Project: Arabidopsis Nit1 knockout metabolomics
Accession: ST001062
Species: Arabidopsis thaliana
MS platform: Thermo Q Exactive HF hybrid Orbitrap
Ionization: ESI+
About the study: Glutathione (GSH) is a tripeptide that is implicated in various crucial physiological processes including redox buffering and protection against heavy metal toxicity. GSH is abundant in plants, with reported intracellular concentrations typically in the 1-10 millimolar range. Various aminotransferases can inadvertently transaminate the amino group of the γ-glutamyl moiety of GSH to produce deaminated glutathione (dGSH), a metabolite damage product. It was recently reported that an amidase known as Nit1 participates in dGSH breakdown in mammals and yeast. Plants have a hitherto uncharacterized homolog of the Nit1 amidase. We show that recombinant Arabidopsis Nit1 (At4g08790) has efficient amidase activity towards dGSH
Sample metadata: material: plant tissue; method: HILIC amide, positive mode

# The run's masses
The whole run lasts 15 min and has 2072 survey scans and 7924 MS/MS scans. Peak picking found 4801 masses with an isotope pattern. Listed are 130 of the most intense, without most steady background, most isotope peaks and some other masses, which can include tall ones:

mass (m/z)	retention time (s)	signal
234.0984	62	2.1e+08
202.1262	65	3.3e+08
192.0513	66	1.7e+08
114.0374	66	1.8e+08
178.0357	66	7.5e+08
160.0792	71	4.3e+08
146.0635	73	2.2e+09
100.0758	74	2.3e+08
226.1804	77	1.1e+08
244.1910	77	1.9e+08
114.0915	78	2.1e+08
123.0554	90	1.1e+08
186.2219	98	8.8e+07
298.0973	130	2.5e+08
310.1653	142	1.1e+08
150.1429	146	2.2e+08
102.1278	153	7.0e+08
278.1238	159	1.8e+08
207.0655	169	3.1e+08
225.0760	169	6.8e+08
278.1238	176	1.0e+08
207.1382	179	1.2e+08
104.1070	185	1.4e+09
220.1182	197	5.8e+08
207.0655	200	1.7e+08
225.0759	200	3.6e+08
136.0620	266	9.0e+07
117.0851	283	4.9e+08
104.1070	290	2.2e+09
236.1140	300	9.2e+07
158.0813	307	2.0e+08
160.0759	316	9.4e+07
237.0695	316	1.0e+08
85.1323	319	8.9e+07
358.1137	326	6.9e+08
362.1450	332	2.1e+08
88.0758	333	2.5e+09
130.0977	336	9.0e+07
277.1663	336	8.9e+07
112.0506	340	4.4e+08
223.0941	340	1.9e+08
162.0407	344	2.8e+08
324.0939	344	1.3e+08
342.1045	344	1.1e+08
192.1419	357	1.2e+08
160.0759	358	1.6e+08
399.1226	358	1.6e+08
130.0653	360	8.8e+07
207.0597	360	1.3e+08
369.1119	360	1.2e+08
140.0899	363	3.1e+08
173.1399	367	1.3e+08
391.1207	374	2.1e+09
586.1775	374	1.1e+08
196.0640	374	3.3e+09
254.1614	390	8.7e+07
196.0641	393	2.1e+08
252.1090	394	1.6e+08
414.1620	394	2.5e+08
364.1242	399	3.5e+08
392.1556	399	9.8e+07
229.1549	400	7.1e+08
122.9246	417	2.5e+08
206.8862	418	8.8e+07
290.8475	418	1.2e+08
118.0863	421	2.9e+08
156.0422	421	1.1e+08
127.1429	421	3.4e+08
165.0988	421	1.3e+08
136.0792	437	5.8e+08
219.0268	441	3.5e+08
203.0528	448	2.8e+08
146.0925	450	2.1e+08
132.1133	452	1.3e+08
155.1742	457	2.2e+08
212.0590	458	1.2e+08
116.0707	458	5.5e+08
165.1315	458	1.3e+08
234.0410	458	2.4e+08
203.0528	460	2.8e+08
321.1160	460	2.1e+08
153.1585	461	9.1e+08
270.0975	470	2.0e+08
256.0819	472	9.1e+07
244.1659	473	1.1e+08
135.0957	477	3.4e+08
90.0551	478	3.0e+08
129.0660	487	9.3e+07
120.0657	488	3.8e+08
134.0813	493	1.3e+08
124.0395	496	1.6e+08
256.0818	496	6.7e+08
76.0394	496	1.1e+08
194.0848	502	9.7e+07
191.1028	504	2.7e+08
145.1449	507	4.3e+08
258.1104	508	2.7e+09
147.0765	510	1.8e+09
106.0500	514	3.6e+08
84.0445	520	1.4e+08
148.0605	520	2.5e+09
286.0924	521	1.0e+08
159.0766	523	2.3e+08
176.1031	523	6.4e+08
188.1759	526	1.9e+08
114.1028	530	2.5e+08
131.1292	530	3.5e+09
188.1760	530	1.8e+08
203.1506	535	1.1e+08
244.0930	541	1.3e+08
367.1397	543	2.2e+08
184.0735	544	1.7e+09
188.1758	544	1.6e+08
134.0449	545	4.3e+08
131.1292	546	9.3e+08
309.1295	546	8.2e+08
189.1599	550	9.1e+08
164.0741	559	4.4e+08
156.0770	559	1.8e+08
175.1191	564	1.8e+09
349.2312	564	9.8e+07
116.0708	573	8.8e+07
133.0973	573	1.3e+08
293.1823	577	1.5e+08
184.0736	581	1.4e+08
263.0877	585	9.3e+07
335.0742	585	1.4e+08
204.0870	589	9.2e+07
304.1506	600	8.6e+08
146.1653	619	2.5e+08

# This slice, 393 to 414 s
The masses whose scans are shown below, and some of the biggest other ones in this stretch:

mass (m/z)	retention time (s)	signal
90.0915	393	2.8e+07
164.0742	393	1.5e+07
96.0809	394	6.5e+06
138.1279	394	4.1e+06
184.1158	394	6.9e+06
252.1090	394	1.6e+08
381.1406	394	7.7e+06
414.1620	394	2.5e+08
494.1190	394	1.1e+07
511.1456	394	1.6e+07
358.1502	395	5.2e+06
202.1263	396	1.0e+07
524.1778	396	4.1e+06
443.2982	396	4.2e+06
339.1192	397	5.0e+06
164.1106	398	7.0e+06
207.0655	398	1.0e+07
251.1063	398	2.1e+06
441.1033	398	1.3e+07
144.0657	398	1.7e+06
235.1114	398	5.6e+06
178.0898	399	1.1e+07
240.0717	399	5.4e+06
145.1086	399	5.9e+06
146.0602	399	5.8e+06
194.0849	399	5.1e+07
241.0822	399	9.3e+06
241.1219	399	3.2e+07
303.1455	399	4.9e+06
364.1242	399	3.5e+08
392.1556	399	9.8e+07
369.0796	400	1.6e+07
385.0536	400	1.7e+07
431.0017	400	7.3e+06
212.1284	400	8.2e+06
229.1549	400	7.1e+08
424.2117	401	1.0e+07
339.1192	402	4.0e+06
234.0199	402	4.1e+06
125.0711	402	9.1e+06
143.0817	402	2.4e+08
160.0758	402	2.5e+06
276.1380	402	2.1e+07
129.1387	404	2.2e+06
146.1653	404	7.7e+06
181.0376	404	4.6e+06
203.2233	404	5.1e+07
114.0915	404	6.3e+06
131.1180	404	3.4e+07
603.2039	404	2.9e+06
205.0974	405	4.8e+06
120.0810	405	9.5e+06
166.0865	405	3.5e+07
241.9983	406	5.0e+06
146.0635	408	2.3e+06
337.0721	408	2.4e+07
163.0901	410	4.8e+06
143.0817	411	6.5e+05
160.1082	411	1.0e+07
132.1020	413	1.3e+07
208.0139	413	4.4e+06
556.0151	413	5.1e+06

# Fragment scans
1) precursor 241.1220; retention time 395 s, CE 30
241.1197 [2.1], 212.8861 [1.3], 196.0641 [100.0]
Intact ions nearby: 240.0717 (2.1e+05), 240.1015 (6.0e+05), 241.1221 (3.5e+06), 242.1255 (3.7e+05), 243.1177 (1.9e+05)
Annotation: The ion is C8H21N2O4S+. A better scan would help confirm this. Confidence 0.92.
Assigned peaks: 196.0641 C6H14NO4S+ loss of C2H7N; 241.1197 C8H21N2O4S+ precursor

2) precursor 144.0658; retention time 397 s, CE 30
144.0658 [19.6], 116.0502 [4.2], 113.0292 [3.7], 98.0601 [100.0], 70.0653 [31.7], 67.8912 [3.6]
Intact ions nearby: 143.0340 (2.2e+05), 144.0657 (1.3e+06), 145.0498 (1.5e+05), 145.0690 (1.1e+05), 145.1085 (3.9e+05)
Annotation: The ion is C6H10NO3+. Confidence 1.00. Likely class: Carboxylic acids and derivatives.
Assigned peaks: 70.0653 C4H8N+ loss of C2H2O3; 98.0601 C5H8NO+ loss of CH2O2; 144.0658 C6H10NO3+ precursor

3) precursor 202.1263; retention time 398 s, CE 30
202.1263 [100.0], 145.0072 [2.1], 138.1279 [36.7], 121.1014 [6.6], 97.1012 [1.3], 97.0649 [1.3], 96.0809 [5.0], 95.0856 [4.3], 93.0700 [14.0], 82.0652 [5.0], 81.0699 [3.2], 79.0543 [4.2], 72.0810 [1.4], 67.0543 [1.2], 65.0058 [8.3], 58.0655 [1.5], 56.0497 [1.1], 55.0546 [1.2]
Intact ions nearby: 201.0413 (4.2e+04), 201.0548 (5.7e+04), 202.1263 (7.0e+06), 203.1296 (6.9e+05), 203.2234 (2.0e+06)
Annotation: [M+H]+ of C10H19NOS. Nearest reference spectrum 9-methanesulfinylnonanenitrile, C(CCCCCCCC#N)S(C)=O; the fit is partial, so an isomer is as likely. Compound class: Organosulfur compounds / Sulfoxides.
Assigned peaks: 79.0543 C6H7+; 81.0699 C6H9+ loss of C4H11NOS; 82.0652 C5H8N+ loss of C5H12OS; 93.0700 C7H9+; 95.0856 C7H11+ loss of C3H9NOS; 96.0809 C6H10N+ loss of C4H10OS; 121.1014 C9H13+; 138.1279 C9H16N+ loss of CH4OS; 202.1263 C10H20NOS+ precursor

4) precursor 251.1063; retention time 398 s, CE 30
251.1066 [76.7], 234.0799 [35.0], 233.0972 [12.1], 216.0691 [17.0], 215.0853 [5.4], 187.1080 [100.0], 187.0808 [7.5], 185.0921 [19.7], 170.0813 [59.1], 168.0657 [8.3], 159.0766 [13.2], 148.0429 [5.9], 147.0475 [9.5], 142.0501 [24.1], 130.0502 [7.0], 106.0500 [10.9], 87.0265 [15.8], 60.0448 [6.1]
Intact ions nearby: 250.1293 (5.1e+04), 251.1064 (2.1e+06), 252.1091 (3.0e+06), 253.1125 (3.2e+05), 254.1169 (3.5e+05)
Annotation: Losses from the precursor: NH3 to 234.0799, H2O + NH3 to 216.0691. Fragments with one fitting formula: 159.0766 C6H11N2O3+, 130.0502 C5H8NO3+, 106.0500 C3H8NO3+, 60.0448 C2H6NO+. Formula: undetermined. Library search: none.

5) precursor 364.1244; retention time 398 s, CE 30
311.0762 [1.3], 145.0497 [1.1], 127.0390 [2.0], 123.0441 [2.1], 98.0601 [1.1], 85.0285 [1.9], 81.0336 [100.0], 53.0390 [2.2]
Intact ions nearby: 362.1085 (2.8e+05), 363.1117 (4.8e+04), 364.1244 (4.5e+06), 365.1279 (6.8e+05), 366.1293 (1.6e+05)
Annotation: The ion is C14H22NO10+. Confidence 0.98. Likely class: Organooxygen compounds.
Assigned peaks: 81.0336 C5H5O+

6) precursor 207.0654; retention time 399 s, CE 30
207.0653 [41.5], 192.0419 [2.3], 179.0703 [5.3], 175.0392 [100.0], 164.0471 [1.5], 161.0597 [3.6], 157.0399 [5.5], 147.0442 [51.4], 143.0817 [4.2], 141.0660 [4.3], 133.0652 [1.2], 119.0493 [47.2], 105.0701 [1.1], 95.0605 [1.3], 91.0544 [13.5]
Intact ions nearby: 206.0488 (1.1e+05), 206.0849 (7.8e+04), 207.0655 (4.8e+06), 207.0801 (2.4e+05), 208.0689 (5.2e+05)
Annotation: The ion is C11H11O4+. Confidence 1.00. Likely class: Cinnamic acids and derivatives.
Assigned peaks: 91.0544 C7H7+ loss of C4H4O4; 119.0493 C8H7O+ loss of C3H4O3; 147.0442 C9H7O2+ loss of C2H4O2; 175.0392 C10H7O3+ loss of CH4O; 179.0703 C10H11O3+ loss of CO; 207.0653 C11H11O4+ precursor

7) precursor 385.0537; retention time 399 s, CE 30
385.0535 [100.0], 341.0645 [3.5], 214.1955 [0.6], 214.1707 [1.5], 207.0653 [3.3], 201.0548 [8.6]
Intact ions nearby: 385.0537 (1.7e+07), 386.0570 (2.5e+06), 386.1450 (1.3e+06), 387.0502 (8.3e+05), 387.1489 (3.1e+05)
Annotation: Appears at about the same time as scan 5, and the two masses fit one molecule, C14H18O10, as [M+NH4]+ there and [M+K]+ here. The ion is then C14H18KO10+.
Assigned peaks: 201.0548 C12H9O3+; 207.0653 C11H11O4+ loss of C3H7KO6; 341.0645 C13H18KO8+ loss of CO2; 385.0535 C14H18KO10+ precursor

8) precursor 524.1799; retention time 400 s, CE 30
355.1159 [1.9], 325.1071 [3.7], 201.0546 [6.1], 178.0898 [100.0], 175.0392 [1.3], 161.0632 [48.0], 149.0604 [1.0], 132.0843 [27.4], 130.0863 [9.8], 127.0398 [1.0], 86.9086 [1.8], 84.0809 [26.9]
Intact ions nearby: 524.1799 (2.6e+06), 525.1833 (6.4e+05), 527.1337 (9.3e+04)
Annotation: Precursor ion composition C21H34NO12S+; no structure assigned.
Assigned peaks: 161.0632 C7H13O2S+; 178.0898 C7H16NO2S+; 201.0546 C12H9O3+

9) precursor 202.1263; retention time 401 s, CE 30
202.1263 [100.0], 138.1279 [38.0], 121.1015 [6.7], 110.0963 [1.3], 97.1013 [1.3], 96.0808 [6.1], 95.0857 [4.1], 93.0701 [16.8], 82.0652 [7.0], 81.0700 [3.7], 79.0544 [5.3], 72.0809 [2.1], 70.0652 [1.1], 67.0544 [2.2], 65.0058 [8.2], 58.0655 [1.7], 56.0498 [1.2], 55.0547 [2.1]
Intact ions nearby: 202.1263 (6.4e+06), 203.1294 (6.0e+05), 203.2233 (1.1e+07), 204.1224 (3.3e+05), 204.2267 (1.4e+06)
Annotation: [M+H]+ of 9-methanesulfinylnonanenitrile (C10H19NOS); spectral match. CS(=O)CCCCCCCCC#N No standard was run, so an isomer is possible. Compound class: Organosulfur compounds > Sulfoxides.
Assigned peaks: 79.0544 C6H7+; 81.0700 C6H9+ loss of C4H11NOS; 82.0652 C5H8N+ loss of C5H12OS; 93.0701 C7H9+; 95.0857 C7H11+ loss of C3H9NOS; 96.0808 C6H10N+ loss of C4H10OS; 121.1015 C9H13+; 138.1279 C9H16N+ loss of CH4OS; 202.1263 C10H20NOS+ precursor

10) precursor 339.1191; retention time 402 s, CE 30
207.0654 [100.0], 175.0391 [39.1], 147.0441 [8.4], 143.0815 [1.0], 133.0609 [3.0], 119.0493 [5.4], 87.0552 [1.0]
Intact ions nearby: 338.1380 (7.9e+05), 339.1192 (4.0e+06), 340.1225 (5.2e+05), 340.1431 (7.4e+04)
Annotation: Ion C15H19N2O7+, likely [M+H]+ of C15H18N2O7; structure open. Confidence 1.00.
Chance of each structure for C15H18N2O7 [M+H]+: COc1cc(C=CC(=O)NC(CC(N)=O)C(=O)O)cc(OC)c1O (in silico) (0.17); not listed (0.83)
Assigned peaks: 119.0493 C8H7O+; 147.0441 C9H7O2+ loss of C6H12N2O5; 175.0391 C10H7O3+ loss of C5H12N2O4; 207.0654 C11H11O4+ loss of C4H8N2O3

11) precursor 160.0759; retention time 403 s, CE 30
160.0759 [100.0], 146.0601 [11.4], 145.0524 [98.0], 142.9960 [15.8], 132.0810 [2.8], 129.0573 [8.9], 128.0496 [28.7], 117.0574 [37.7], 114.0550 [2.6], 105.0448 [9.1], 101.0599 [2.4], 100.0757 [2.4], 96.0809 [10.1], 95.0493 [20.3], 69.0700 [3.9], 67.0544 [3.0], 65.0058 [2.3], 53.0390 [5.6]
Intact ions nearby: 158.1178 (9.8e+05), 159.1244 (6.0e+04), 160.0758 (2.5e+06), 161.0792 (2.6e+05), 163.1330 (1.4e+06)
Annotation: The ion is C10H10NO+. Confidence 0.99.
Assigned peaks: 53.0390 C4H5+ loss of C6H5NO; 95.0493 C6H7O+ loss of C4H3N; 117.0574 C8H7N+•; 128.0496 C9H6N+ loss of CH4O; 145.0524 C9H7NO+•; 146.0601 C9H8NO+ loss of CH2; 160.0759 C10H10NO+ precursor

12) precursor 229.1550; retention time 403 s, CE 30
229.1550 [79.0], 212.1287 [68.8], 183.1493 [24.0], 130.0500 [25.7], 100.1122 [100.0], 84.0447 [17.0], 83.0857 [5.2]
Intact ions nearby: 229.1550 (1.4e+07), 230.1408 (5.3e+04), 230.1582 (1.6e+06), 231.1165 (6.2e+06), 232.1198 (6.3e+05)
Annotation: The ion is C11H21N2O3+. Confidence 1.00. Likely class: Carboxylic acids and derivatives.
Assigned peaks: 83.0857 C6H11+ loss of C5H10N2O3; 84.0447 C4H6NO+ loss of C7H15NO2; 100.1122 C6H14N+ loss of C5H7NO3; 130.0500 C5H8NO3+ loss of C6H13N; 183.1493 C10H19N2O+ loss of CH2O2; 212.1287 C11H18NO3+ loss of NH3; 229.1550 C11H21N2O3+ precursor

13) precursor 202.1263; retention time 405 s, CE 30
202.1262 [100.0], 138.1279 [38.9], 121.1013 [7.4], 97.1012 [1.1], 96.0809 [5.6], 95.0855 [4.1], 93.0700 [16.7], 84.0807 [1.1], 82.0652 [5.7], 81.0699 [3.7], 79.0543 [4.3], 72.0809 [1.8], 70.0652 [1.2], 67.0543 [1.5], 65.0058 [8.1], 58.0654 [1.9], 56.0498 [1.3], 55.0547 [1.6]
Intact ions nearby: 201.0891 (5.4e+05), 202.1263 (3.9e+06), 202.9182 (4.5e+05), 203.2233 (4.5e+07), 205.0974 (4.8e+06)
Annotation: Putatively 9-methanesulfinylnonanenitrile (C10H19NOS, [M+H]+): CS(=O)CCCCCCCCC#N Regioisomers cannot be ruled out by MS2. (Organosulfur compounds > Sulfoxides).
Assigned peaks: 79.0543 C6H7+; 81.0699 C6H9+ loss of C4H11NOS; 82.0652 C5H8N+ loss of C5H12OS; 93.0700 C7H9+; 95.0855 C7H11+ loss of C3H9NOS; 96.0809 C6H10N+ loss of C4H10OS; 121.1013 C9H13+; 138.1279 C9H16N+ loss of CH4OS; 202.1262 C10H20NOS+ precursor

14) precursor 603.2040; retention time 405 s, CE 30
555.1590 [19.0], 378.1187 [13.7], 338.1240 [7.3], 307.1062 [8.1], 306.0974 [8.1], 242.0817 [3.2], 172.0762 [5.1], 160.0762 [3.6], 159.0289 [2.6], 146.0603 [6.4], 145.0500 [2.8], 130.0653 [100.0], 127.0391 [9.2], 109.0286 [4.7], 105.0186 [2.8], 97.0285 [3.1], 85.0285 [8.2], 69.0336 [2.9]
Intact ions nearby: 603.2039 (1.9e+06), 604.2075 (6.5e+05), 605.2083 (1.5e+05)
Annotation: Ion C25H35N2O15+, likely [M+NH4]+ of C25H31NO15; structure open. Confidence 0.76.
Assigned peaks: 85.0285 C4H5O2+; 109.0286 C6H5O2+; 127.0391 C6H7O3+; 130.0653 C9H8N+; 146.0603 C9H8NO+; 172.0762 C11H10NO+; 306.0974 C15H16NO6+; 338.1240 C16H20NO7+; 378.1187 C18H20NO8+; 555.1590 C24H29NO14+•

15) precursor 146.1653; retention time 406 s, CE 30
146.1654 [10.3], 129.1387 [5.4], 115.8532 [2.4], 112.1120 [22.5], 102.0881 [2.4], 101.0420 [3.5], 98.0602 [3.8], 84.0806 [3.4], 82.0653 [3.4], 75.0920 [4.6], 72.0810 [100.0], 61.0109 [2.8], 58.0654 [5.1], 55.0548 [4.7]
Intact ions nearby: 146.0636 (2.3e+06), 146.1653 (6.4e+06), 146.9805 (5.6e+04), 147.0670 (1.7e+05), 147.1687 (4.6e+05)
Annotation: Neutral formula C7H19N3 ([M+H]+); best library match spermidine, SMILES NCCCCNCCCN. Belongs to Organic nitrogen compounds > Organonitrogen compounds.
Assigned peaks: 55.0548 C4H7+; 58.0654 C3H8N+ loss of C4H12N2; 72.0810 C4H10N+ loss of C3H10N2; 75.0920 C3H11N2+ loss of C4H9N; 129.1387 C7H17N2+ loss of NH3; 146.1654 C7H20N3+ precursor

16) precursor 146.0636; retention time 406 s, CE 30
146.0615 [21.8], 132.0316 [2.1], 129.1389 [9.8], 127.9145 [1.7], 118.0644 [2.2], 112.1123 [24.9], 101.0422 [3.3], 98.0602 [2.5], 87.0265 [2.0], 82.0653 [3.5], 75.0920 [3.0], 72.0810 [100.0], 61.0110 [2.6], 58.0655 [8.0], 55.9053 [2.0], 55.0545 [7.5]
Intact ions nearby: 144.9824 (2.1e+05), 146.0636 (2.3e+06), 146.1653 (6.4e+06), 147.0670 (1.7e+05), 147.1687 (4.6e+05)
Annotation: Ion C6H12NOS+, likely [M+H]+ of C6H11NOS; structure open. Confidence 0.90.
Chance of each structure for C6H11NOS [M+H]+: 2-propan-2-yl-1,3-thiazolidin-4-one, CC(C)C1NC(=O)CS1 (0.07); 6,6-dimethylthiomorpholin-3-one, CC1(C)CNC(=O)CS1 (0.05); 2-propyl-1,3-thiazolidin-4-one, CCCC1NC(=O)CS1 (0.04); not listed (0.84)
Assigned peaks: 55.0545 C4H7+ loss of C2H5NOS; 58.0655 C3H8N+ loss of C3H4OS; 72.0810 C4H10N+ loss of C2H2OS

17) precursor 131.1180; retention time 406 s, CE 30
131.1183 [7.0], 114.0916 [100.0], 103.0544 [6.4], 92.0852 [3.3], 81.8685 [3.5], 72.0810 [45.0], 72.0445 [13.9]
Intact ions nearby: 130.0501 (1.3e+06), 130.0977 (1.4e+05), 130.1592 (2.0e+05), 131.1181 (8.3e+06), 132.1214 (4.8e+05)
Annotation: [M+H]+ of C6H14N2O: N-acetylputrescine, CC(=O)NCCCCN. Confidence 0.99. Likely class: Carboximidic acids and derivatives.
Chance of each structure for C6H14N2O [M+H]+: N-acetylputrescine, CC(=O)NCCCCN (0.99); not listed (0.01)
Assigned peaks: 72.0445 C3H6NO+ loss of C3H9N; 72.0810 C4H10N+ loss of C2H5NO; 114.0916 C6H12NO+ loss of NH3; 131.1183 C6H15N2O+ precursor

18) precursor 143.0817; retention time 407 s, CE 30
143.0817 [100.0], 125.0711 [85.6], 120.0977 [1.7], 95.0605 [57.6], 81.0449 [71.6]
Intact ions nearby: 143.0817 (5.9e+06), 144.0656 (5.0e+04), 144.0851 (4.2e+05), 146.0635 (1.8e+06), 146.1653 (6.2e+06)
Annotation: Ion C6H11N2O2+, likely [M+H]+ of C6H10N2O2; structure open. Confidence 0.98.
Assigned peaks: 81.0449 C4H5N2+ loss of C2H6O2; 95.0605 C5H7N2+ loss of CH4O2; 125.0711 C6H9N2O+ loss of H2O; 143.0817 C6H11N2O2+ precursor

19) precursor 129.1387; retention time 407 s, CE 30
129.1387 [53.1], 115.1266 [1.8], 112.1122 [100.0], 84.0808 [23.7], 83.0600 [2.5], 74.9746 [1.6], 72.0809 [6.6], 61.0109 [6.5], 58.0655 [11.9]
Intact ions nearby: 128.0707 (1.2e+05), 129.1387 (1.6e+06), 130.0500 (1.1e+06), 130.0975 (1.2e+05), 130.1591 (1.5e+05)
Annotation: Appears at about the same time as scan 15, and the two masses fit one molecule, C7H19N3, as [M+H]+ there and [M+H-NH3]+ here. The ion is then C7H17N2+.
Assigned peaks: 58.0655 C3H8N+ loss of C4H9N; 72.0809 C4H10N+ loss of C3H7N; 84.0808 C5H10N+ loss of C2H7N; 112.1122 C7H14N+ loss of NH3; 129.1387 C7H17N2+ precursor

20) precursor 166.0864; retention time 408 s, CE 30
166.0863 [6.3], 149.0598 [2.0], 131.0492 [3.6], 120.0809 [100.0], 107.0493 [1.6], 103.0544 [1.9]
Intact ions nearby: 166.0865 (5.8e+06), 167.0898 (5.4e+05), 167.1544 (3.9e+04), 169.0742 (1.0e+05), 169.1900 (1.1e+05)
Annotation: [M+H]+ of Phenylalanine (C9H11NO2); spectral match. NC(Cc1ccccc1)C(=O)O. Compound class: Organic acids and derivatives > Carboxylic acids and derivatives.
Assigned peaks: 103.0544 C8H7+ loss of CH5NO2; 107.0493 C7H7O+ loss of C2H5NO; 120.0809 C8H10N+ loss of CH2O2; 131.0492 C9H7O+ loss of H2O + NH3; 149.0598 C9H9O2+ loss of NH3; 166.0863 C9H12NO2+ precursor

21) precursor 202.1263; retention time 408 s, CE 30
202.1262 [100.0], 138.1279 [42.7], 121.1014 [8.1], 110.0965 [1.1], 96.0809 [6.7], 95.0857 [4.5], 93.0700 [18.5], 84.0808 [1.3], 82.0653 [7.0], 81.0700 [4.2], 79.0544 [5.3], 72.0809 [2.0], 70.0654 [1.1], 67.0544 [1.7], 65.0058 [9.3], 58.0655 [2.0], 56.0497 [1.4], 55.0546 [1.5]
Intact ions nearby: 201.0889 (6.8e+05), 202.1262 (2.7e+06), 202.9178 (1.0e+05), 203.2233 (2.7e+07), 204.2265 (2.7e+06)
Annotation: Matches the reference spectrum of 9-methanesulfinylnonanenitrile. Formula C10H19NOS, ion [M+H]+, structure CS(=O)CCCCCCCCC#N. Belongs to Organosulfur compounds > Sulfoxides.
Assigned peaks: 79.0544 C6H7+; 81.0700 C6H9+ loss of C4H11NOS; 82.0653 C5H8N+ loss of C5H12OS; 93.0700 C7H9+; 95.0857 C7H11+ loss of C3H9NOS; 96.0809 C6H10N+ loss of C4H10OS; 121.1014 C9H13+; 138.1279 C9H16N+ loss of CH4OS; 202.1262 C10H20NOS+ precursor

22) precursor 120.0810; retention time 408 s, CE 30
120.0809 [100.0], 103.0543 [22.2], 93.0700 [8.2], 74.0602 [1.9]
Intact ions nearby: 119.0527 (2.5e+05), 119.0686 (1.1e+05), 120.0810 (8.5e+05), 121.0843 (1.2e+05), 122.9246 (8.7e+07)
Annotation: Elutes with scan 20, whose fragments include this mass, so it may be a piece formed before the scan. Without that clue: The ion is C8H10N+. May be an in-source fragment. Confidence 1.00.
Assigned peaks: 93.0700 C7H9+ loss of HCN; 103.0543 C8H7+ loss of NH3; 120.0809 C8H10N+ precursor

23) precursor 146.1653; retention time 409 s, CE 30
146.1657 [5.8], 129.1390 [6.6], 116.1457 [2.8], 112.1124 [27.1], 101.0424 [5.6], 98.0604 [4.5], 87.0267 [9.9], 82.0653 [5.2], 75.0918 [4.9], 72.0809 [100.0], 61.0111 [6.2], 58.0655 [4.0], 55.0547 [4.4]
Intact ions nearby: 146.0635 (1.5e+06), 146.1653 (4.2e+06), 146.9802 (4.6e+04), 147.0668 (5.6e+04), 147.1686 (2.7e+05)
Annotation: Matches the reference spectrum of spermidine. Formula C7H19N3, ion [M+H]+, structure NCCCCNCCCN. (Organic nitrogen compounds > Organonitrogen compounds).
Assigned peaks: 55.0547 C4H7+; 58.0655 C3H8N+ loss of C4H12N2; 72.0809 C4H10N+ loss of C3H10N2; 75.0918 C3H11N2+ loss of C4H9N; 129.1390 C7H17N2+ loss of NH3; 146.1657 C7H20N3+ precursor

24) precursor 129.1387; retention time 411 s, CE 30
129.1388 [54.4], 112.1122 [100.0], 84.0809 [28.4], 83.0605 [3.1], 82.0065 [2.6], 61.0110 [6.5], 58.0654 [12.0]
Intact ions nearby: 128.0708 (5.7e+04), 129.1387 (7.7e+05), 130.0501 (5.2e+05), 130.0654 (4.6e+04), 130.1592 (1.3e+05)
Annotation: Comes out with scan 15, and together they fit one molecule, C7H19N3, as [M+H]+ there and [M+H-NH3]+ here. So this ion is probably C7H17N2+.
Assigned peaks: 58.0654 C3H8N+ loss of C4H9N; 84.0809 C5H10N+ loss of C2H7N; 112.1122 C7H14N+ loss of NH3; 129.1388 C7H17N2+ precursor

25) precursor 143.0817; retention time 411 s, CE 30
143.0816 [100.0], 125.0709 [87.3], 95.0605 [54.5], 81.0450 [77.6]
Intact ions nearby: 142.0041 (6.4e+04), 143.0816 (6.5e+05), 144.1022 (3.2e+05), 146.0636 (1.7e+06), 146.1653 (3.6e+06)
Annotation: Ion C6H11N2O2+, likely [M+H]+ of C6H10N2O2; structure open. Confidence 0.98.
Assigned peaks: 81.0450 C4H5N2+ loss of C2H6O2; 95.0605 C5H7N2+ loss of CH4O2; 125.0709 C6H9N2O+ loss of H2O; 143.0816 C6H11N2O2+ precursor

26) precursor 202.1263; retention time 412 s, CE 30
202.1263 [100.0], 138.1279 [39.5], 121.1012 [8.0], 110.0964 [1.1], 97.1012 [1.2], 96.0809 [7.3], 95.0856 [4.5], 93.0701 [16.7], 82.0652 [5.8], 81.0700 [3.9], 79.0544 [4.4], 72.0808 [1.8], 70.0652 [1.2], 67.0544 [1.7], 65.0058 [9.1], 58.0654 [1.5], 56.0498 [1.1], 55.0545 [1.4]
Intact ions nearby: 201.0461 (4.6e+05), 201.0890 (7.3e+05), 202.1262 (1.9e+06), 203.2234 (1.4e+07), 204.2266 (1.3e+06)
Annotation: [M+H]+ of 9-methanesulfinylnonanenitrile (C10H19NOS); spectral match. C(CCCC#N)CCCCS(C)=O. Compound class: Organosulfur compounds > Sulfoxides.
Assigned peaks: 79.0544 C6H7+; 81.0700 C6H9+ loss of C4H11NOS; 82.0652 C5H8N+ loss of C5H12OS; 93.0701 C7H9+; 95.0856 C7H11+ loss of C3H9NOS; 96.0809 C6H10N+ loss of C4H10OS; 121.1012 C9H13+; 138.1279 C9H16N+ loss of CH4OS; 202.1263 C10H20NOS+ precursor

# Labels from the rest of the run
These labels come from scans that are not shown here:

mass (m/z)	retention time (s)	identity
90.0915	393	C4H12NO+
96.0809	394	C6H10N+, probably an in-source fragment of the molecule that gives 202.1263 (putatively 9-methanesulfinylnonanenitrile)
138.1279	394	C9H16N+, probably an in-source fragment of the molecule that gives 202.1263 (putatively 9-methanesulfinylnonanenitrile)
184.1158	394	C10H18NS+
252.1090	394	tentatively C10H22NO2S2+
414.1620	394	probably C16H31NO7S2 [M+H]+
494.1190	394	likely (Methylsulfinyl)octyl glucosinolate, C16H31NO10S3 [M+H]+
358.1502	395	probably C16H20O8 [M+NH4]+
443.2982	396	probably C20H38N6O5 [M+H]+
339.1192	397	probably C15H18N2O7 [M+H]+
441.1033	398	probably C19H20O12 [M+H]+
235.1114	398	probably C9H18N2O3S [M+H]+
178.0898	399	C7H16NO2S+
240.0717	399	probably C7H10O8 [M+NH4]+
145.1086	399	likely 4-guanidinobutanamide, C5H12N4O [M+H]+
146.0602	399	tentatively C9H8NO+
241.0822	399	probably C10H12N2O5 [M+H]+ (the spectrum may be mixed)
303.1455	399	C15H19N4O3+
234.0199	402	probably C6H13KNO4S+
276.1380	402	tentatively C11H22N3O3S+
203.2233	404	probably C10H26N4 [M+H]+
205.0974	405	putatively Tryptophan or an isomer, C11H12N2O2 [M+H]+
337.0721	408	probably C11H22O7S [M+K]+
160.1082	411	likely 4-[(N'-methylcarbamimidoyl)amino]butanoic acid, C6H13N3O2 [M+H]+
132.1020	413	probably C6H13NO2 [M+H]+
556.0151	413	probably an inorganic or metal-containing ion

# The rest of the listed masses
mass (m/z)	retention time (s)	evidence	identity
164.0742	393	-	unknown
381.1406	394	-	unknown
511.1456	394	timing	probably [M+NH4]+ of the molecule that gives 494.1190 (likely (Methylsulfinyl)octyl glucosinolate)
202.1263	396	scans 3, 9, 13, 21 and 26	putatively 9-methanesulfinylnonanenitrile, C10H19NOS [M+H]+
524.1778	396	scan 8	C21H34NO12S+
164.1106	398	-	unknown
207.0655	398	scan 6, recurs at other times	C11H11O4+ (perhaps background, or a peak's tail)
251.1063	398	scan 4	unknown
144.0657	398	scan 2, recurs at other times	C6H10NO3+ (perhaps background, or a peak's tail)
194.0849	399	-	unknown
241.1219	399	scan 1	probably C8H21N2O4S+
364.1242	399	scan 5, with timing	probably [M+NH4]+ of the molecule that gives 385.0536 (C14H18O10)
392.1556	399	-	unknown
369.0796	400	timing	probably [M+Na]+ of the molecule that gives 385.0536 (C14H18O10)
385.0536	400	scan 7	probably C14H18O10 [M+K]+
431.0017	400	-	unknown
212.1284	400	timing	probably an in-source fragment of the molecule that gives 229.1549 (C11H21N2O3+)
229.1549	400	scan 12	C11H21N2O3+
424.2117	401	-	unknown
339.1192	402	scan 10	probably C15H18N2O7 [M+H]+
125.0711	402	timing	probably [M+H-H2O]+ of the molecule that gives 143.0817 (C6H10N2O2)
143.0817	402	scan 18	probably C6H10N2O2 [M+H]+
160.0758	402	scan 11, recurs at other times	C10H10NO+ (perhaps background, or a peak's tail)
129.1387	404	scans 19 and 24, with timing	probably [M+H-NH3]+ of the molecule that gives 146.1653 (putatively spermidine)
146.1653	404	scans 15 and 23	putatively spermidine, C7H19N3 [M+H]+
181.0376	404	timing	probably [M+K]+ of the molecule that gives 143.0817 (C6H10N2O2)
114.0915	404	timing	probably [M+H-NH3]+ of the molecule that gives 131.1180 (N-acetylputrescine)
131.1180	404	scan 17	N-acetylputrescine, C6H14N2O [M+H]+
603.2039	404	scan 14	probably C25H31NO15 [M+NH4]+
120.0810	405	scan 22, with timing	C8H10N+, probably an in-source fragment of the molecule that gives 166.0865 (putatively Phenylalanine)
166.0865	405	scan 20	putatively Phenylalanine, C9H11NO2 [M+H]+
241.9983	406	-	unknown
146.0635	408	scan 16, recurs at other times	probably C6H11NOS [M+H]+ (perhaps background, or a peak's tail)
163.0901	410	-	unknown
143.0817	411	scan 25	probably C6H10N2O2 [M+H]+
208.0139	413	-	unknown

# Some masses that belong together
- At 394 s, 2 masses probably come from one molecule, likely (Methylsulfinyl)octyl glucosinolate (C16H31NO10S3): 494.1190 [M+H]+ and 511.1456 [M+NH4]+.
- At 396 s, 3 masses probably come from one molecule, putatively 9-methanesulfinylnonanenitrile (C10H19NOS): 202.1263 [M+H]+, 96.0809 fragment and 138.1279 fragment.
- At 400 s, 3 masses probably come from one molecule, C14H18O10: 385.0536 [M+K]+, 369.0796 [M+Na]+ and 364.1242 [M+NH4]+.
- At 402 s, 3 masses probably come from one molecule, C6H10N2O2: 143.0817 [M+H]+, 181.0376 [M+K]+ and 125.0711 [M+H-H2O]+.
- At 404 s, 2 masses probably come from one molecule, putatively spermidine (C7H19N3): 146.1653 [M+H]+ and 129.1387 [M+H-NH3]+.
- At 404 s, 2 masses probably come from one molecule, N-acetylputrescine (C6H14N2O): 131.1180 [M+H]+ and 114.0915 [M+H-NH3]+.
- At 405 s, 2 masses probably come from one molecule, putatively Phenylalanine (C9H11NO2): 166.0865 [M+H]+ and 120.0810 fragment.